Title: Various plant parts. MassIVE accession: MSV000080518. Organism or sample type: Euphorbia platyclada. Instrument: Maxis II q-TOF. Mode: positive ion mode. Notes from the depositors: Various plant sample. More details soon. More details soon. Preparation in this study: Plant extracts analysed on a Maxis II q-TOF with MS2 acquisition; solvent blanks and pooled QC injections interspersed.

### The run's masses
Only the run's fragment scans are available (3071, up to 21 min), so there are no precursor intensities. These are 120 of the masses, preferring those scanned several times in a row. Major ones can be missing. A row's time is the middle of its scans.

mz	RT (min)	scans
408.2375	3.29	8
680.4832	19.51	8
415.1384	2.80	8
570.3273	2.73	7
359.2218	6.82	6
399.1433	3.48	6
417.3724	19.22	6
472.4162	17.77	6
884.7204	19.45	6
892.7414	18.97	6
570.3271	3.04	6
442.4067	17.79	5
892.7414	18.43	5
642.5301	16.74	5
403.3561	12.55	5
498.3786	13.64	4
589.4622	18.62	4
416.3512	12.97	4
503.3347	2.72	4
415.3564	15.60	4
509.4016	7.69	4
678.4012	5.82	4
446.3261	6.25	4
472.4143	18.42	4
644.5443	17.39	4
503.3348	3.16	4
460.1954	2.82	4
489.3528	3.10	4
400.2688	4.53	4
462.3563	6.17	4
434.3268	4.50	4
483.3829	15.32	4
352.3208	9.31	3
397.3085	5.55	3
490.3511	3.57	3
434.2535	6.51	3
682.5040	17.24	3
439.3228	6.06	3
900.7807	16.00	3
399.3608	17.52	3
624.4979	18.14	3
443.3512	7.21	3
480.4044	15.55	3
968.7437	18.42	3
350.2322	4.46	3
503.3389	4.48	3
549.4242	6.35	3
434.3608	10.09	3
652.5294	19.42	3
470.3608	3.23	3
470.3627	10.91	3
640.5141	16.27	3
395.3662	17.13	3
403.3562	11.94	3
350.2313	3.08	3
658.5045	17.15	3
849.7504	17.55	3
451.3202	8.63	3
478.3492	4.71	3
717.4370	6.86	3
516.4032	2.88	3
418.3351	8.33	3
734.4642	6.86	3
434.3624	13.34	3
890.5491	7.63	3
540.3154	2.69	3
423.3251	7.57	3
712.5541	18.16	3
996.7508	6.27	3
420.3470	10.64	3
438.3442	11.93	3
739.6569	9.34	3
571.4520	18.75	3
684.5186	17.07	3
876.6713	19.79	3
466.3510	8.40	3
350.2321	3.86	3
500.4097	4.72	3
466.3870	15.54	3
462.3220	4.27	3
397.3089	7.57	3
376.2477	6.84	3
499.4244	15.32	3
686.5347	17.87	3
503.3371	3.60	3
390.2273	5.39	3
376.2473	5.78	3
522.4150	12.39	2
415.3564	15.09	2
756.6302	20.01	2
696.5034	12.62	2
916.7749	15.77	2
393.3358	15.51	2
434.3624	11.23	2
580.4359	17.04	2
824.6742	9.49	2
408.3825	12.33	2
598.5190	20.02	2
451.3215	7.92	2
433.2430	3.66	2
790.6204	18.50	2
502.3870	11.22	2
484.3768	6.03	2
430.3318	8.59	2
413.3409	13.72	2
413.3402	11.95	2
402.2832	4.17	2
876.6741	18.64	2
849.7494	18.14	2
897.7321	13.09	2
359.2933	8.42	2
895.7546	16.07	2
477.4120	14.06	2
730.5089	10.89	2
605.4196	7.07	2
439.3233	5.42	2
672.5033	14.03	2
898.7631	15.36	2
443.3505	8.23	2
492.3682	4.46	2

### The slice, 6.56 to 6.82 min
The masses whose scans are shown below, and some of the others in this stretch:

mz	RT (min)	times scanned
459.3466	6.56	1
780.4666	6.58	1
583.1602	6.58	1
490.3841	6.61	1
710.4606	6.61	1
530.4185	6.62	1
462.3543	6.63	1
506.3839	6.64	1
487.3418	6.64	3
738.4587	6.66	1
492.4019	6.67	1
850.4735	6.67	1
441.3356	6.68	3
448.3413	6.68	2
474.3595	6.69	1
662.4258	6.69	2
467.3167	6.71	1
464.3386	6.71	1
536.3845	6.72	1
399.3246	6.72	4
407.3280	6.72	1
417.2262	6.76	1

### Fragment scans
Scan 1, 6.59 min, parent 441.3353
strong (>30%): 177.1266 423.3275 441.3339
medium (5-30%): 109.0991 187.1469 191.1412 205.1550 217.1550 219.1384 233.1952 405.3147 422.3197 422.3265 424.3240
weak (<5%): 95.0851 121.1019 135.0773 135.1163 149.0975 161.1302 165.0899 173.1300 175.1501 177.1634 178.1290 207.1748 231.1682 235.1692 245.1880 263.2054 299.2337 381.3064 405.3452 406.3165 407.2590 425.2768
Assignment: Tentative composition C29H45O3+.
Peak assignments: m/z 95.0851 C7H11+; m/z 109.0991 C8H13+; m/z 135.1163 C10H15+; m/z 149.0975 C10H13O+; m/z 165.0899 C10H13O2+; m/z 177.1266 C12H17O+; m/z 187.1469 C14H19+; m/z 191.1412 C13H19O+; m/z 207.1748 C14H23O+; m/z 219.1384 C14H19O2+; m/z 235.1692 C15H23O2+; m/z 245.1880 C17H25O+; m/z 299.2337 C21H31O+; m/z 405.3147 C29H41O+ (2 H2O lost); m/z 423.3275 C29H43O2+ (H2O lost); m/z 441.3339 C29H45O3+ (precursor)

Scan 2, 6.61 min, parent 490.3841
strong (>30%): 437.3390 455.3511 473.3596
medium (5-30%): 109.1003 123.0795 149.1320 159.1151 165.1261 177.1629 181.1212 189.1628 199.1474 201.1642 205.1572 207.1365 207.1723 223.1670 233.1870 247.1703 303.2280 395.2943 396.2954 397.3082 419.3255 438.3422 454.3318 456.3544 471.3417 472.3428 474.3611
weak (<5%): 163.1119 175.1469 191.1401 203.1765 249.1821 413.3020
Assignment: Ion C30H52NO4+, likely [M+NH4]+ of C30H48O4; structure open.
Peak assignments: m/z 109.1003 C8H13+; m/z 123.0795 C8H11O+; m/z 159.1151 C12H15+; m/z 163.1119 C11H15O+; m/z 165.1261 C11H17O+; m/z 175.1469 C13H19+; m/z 181.1212 C11H17O2+; m/z 199.1474 C15H19+; m/z 201.1642 C15H21+; m/z 205.1572 C14H21O+; m/z 207.1365 C13H19O2+; m/z 207.1723 C14H23O+; m/z 223.1670 C14H23O2+; m/z 233.1870 C16H25O+; m/z 247.1703 C16H23O2+; m/z 249.1821 C16H25O2+; m/z 303.2280 C20H31O2+; m/z 395.2943 C27H39O2+; m/z 397.3082 C27H41O2+; m/z 413.3020 C27H41O3+; m/z 419.3255 C30H43O+; m/z 437.3390 C30H45O2+ (2 H2O + NH3 lost); m/z 455.3511 C30H47O3+ (H2O + NH3 lost); m/z 473.3596 C30H49O4+ (NH3 lost)

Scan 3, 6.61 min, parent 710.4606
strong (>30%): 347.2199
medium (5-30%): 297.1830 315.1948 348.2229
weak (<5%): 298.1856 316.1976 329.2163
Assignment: Formula candidates: C35H69NO11P+, score 0.31. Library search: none.

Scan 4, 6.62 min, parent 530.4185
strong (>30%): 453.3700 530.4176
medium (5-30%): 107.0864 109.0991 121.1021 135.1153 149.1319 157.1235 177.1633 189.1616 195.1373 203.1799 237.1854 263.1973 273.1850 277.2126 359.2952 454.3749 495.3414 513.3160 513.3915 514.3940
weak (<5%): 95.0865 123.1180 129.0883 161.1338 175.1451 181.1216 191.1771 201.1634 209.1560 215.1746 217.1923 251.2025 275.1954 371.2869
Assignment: Tentative composition C33H56NO4+.
Peak assignments: m/z 95.0865 C7H11+; m/z 107.0864 C8H11+; m/z 109.0991 C8H13+; m/z 123.1180 C9H15+; m/z 135.1153 C10H15+; m/z 157.1235 C9H17O2+; m/z 181.1216 C11H17O2+; m/z 195.1373 C12H19O2+; m/z 201.1634 C15H21+; m/z 237.1854 C15H25O2+; m/z 251.2025 C16H27O2+; m/z 263.1973 C17H27O2+; m/z 273.1850 C18H25O2+; m/z 277.2126 C18H29O2+; m/z 359.2952 C24H39O2+; m/z 453.3700 C31H49O2+ (C2H7NO2 lost); m/z 513.3915 C33H53O4+ (NH3 lost); m/z 530.4176 C33H56NO4+ (precursor)
Possible structures for C33H52O4 [M+NH4]+ (probability): Methyl acetyl betulinate, C=C(C)C1CCC2(C(=O)OC)CCC3(C)C(CCC4C5(C)CCC(OC(C)=O)C(C)(C)C5CCC43C)C12, p=8%; C=C(CCC(C)C1CCC2(C)C3CCC4C(C)(C)C(OC(C)=O)CCC45CC35CCC12C)C(C)C(=O)O, p=4%; CC(=O)OC1CCC2(C)C(CCC3(C)C2CCC2C4C(C5(C)CC5)CCC4(C(=O)O)CCC23C)C1(C)C, p=4%; something else, p=84%

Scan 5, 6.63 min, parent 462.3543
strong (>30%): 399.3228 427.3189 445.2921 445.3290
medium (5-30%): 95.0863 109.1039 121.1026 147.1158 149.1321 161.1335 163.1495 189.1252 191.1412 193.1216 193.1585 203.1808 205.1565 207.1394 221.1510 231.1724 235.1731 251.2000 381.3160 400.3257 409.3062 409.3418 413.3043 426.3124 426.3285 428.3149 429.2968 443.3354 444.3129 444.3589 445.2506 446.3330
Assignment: Mass differences fit NH3 to 445.3290, H2O + NH3 to 427.3189. Small ions: 163.1495 C12H19+, 95.0863 C7H11+. No confident formula. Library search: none.

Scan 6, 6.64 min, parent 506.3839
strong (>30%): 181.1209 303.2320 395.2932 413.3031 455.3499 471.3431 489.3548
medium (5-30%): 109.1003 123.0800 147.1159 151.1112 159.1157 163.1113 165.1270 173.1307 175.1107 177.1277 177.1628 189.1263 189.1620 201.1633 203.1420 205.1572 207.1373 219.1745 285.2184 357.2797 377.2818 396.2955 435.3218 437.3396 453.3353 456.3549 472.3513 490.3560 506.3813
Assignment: Ion C30H52NO5+, likely [M+NH4]+ of C30H48O5; structure open.
Peak assignments: m/z 109.1003 C8H13+; m/z 123.0800 C8H11O+; m/z 147.1159 C11H15+; m/z 151.1112 C10H15O+; m/z 159.1157 C12H15+; m/z 163.1113 C11H15O+; m/z 165.1270 C11H17O+; m/z 173.1307 C13H17+; m/z 175.1107 C12H15O+; m/z 177.1277 C12H17O+; m/z 181.1209 C11H17O2+; m/z 189.1263 C13H17O+; m/z 201.1633 C15H21+; m/z 203.1420 C14H19O+; m/z 205.1572 C14H21O+; m/z 207.1373 C13H19O2+; m/z 219.1745 C15H23O+; m/z 285.2184 C20H29O+; m/z 303.2320 C20H31O2+; m/z 357.2797 C24H37O2+; m/z 377.2818 C27H37O+; m/z 395.2932 C27H39O2+; m/z 413.3031 C27H41O3+; m/z 435.3218 C30H43O2+; m/z 453.3353 C30H45O3+ (2 H2O + NH3 lost); m/z 471.3431 C30H47O4+ (H2O + NH3 lost); m/z 489.3548 C30H49O5+ (NH3 lost); m/z 506.3813 C30H52NO5+ (precursor)

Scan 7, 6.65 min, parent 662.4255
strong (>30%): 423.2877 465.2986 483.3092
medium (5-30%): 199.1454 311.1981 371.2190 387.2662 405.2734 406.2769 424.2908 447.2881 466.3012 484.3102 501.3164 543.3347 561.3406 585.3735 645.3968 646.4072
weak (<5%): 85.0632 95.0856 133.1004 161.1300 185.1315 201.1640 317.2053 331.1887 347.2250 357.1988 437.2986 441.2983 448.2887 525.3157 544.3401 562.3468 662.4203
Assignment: Tentative composition C37H60NO9+.
Peak assignments: m/z 199.1454 C15H19+; m/z 201.1640 C15H21+; m/z 311.1981 C21H27O2+; m/z 371.2190 C23H31O4+; m/z 423.2877 C28H39O3+; m/z 483.3092 C30H43O5+; m/z 501.3164 C30H45O6+; m/z 543.3347 C32H47O7+; m/z 561.3406 C32H49O8+; m/z 585.3735 C35H53O7+ (C2H7NO2 lost); m/z 645.3968 C37H57O9+ (NH3 lost); m/z 662.4203 C37H60NO9+ (precursor)

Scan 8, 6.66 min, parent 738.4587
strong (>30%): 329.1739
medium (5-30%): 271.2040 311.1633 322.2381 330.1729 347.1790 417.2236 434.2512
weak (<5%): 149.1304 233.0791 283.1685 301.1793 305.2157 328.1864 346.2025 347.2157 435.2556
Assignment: Formula candidates: C43H64NO9+, score 0.16. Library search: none.

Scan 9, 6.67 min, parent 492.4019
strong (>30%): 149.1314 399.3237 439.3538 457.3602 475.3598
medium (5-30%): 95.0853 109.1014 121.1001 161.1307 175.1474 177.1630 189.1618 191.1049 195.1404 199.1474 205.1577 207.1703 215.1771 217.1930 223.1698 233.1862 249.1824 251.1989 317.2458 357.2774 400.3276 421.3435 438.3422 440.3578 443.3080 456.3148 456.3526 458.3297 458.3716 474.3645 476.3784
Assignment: Ion C30H54NO4+, likely [M+NH4]+ of C30H50O4; structure open.
Peak assignments: m/z 95.0853 C7H11+; m/z 109.1014 C8H13+; m/z 175.1474 C13H19+; m/z 191.1049 C12H15O2+; m/z 199.1474 C15H19+; m/z 205.1577 C14H21O+; m/z 215.1771 C16H23+; m/z 223.1698 C14H23O2+; m/z 249.1824 C16H25O2+; m/z 251.1989 C16H27O2+; m/z 317.2458 C21H33O2+; m/z 399.3237 C27H43O2+; m/z 421.3435 C30H45O+; m/z 439.3538 C30H47O2+ (2 H2O + NH3 lost)

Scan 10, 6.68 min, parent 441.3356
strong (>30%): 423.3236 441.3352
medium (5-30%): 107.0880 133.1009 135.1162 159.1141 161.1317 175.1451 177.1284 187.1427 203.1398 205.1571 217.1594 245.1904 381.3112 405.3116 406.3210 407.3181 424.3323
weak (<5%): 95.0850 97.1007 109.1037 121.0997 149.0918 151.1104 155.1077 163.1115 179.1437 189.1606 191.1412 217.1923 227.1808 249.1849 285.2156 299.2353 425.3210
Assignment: Ion C29H45O3+, likely [M+H]+ of C29H44O3; structure open.
Peak assignments: m/z 95.0850 C7H11+; m/z 135.1162 C10H15+; m/z 151.1104 C10H15O+; m/z 163.1115 C11H15O+; m/z 177.1284 C12H17O+; m/z 179.1437 C12H19O+; m/z 191.1412 C13H19O+; m/z 205.1571 C14H21O+; m/z 217.1594 C15H21O+; m/z 245.1904 C17H25O+; m/z 249.1849 C16H25O2+; m/z 381.3112 C27H41O+ (C2H4O2 lost); m/z 405.3116 C29H41O+ (2 H2O lost); m/z 423.3236 C29H43O2+ (H2O lost); m/z 441.3352 C29H45O3+ (precursor)

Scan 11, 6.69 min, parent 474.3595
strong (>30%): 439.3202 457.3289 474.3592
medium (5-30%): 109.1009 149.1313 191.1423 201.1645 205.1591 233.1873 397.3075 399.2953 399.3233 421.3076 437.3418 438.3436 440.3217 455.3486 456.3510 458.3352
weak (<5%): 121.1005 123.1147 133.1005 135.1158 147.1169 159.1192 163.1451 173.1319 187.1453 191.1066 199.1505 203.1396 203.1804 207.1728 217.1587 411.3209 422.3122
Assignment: Tentative composition C29H48NO4+.
Peak assignments: m/z 109.1009 C8H13+; m/z 135.1158 C10H15+; m/z 173.1319 C13H17+; m/z 191.1423 C13H19O+; m/z 201.1645 C15H21+; m/z 205.1591 C14H21O+; m/z 233.1873 C16H25O+; m/z 397.3075 C27H41O2+ (C2H7NO2 lost); m/z 399.3233 C27H43O2+ (C2H5NO2 lost); m/z 421.3076 C29H41O2+ (2 H2O + NH3 lost); m/z 439.3202 C29H43O3+ (H2O + NH3 lost); m/z 456.3510 C29H46NO3+ (H2O lost); m/z 457.3289 C29H45O4+ (NH3 lost); m/z 474.3592 C29H48NO4+ (precursor)

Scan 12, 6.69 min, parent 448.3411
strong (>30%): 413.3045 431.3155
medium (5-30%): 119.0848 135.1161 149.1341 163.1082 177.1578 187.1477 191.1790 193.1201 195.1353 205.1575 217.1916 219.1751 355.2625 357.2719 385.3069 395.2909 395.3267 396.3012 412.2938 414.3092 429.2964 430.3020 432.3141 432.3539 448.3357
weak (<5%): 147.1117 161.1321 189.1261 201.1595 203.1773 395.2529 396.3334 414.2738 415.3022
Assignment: The ion is C27H46NO4+.
Peak assignments: m/z 119.0848 C9H11+; m/z 135.1161 C10H15+; m/z 187.1477 C14H19+; m/z 189.1261 C13H17O+; m/z 193.1201 C12H17O2+; m/z 195.1353 C12H19O2+; m/z 205.1575 C14H21O+; m/z 219.1751 C15H23O+; m/z 355.2625 C24H35O2+; m/z 385.3069 C26H41O2+ (CH5NO2 lost); m/z 395.2909 C27H39O2+ (2 H2O + NH3 lost); m/z 413.3045 C27H41O3+ (H2O + NH3 lost); m/z 431.3155 C27H43O4+ (NH3 lost); m/z 432.3141 C26H42NO4+ (CH4 lost)

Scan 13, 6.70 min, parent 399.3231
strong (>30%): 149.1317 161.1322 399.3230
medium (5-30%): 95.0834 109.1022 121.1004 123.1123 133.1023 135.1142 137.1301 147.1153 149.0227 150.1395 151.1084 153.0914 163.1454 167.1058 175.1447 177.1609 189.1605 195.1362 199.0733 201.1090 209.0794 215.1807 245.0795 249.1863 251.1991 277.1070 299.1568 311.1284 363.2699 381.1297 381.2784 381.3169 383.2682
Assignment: Small ions: 109.1022 C8H13+. Formula candidates: C27H43O2+, score 0.32; C22H43N2O4+, score 0.09. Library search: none.

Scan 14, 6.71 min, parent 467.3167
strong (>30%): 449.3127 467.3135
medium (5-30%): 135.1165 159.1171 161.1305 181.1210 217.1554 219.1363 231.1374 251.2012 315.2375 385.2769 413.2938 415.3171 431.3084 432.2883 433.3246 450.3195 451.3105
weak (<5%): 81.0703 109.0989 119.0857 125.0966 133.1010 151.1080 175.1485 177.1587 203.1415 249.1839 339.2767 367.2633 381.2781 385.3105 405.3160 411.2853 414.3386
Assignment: Mass differences fit H2S to 433.3246. Small ions: 81.0703 C6H9+. No confident formula. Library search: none.

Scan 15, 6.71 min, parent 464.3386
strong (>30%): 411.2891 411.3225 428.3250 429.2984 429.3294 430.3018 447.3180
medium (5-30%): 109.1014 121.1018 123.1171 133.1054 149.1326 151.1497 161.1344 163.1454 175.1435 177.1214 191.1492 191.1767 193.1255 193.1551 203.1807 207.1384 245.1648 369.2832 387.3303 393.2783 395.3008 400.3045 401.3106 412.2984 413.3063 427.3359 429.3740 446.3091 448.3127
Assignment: Tentative composition C27H46NO5+.

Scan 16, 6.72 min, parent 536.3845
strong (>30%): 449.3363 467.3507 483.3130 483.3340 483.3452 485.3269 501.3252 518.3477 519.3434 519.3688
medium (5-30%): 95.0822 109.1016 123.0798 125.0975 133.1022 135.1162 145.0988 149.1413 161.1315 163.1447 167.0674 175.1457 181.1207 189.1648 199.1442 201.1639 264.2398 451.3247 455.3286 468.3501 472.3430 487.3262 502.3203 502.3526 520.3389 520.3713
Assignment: Small ions: 125.0975 C8H13O+, 109.1016 C8H13+. No confident formula. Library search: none.

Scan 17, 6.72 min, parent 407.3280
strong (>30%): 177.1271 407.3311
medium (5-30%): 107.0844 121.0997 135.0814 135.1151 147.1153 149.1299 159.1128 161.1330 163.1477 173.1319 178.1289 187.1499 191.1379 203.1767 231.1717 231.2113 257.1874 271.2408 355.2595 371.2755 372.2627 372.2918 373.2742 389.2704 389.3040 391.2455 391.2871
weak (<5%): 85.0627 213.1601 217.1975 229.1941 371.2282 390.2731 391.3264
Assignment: Tentative composition C29H43O+.
Peak assignments: m/z 85.0627 C5H9O+; m/z 107.0844 C8H11+; m/z 135.0814 C9H11O+; m/z 135.1151 C10H15+; m/z 147.1153 C11H15+; m/z 163.1477 C12H19+; m/z 173.1319 C13H17+; m/z 177.1271 C12H17O+; m/z 187.1499 C14H19+; m/z 229.1941 C17H25+; m/z 231.1717 C16H23O+; m/z 231.2113 C17H27+; m/z 257.1874 C18H25O+; m/z 271.2408 C20H31+; m/z 407.3311 C29H43O+ (precursor)

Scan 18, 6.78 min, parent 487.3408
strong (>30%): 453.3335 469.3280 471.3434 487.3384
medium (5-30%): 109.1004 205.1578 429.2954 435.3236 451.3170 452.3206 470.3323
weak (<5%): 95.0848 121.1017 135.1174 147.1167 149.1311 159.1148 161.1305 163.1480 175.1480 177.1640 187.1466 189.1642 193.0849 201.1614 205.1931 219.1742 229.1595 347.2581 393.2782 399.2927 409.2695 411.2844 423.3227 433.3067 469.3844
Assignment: The ion is C30H47O5+.

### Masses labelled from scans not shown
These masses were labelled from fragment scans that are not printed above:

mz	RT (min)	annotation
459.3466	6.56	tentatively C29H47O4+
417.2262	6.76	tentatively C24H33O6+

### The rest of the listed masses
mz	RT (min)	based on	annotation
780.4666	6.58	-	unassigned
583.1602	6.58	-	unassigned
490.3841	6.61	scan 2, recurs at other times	probably C30H48O4 [M+NH4]+ (perhaps background, or a peak's tail)
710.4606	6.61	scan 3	unassigned
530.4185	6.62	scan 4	tentatively C33H56NO4+
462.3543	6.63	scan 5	unassigned
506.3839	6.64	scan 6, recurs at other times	probably C30H48O5 [M+NH4]+ (perhaps background, or a peak's tail)
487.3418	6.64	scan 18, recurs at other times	probably C30H47O5+ (perhaps background, or a peak's tail)
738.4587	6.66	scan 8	unassigned
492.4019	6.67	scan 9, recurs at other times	probably C30H50O4 [M+NH4]+ (perhaps background, or a peak's tail)
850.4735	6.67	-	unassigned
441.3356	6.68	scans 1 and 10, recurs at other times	probably C29H44O3 [M+H]+ (perhaps background, or a peak's tail)
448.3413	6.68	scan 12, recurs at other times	C27H46NO4+ (perhaps background, or a peak's tail)
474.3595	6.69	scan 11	tentatively C29H48NO4+
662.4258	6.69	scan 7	tentatively C37H60NO9+
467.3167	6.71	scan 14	unassigned
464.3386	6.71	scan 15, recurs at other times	tentatively C27H46NO5+ (perhaps background, or a peak's tail)
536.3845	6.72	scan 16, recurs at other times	unassigned (perhaps background, or a peak's tail)
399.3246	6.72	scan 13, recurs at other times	unassigned (perhaps background, or a peak's tail)
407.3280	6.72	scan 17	tentatively C29H43O+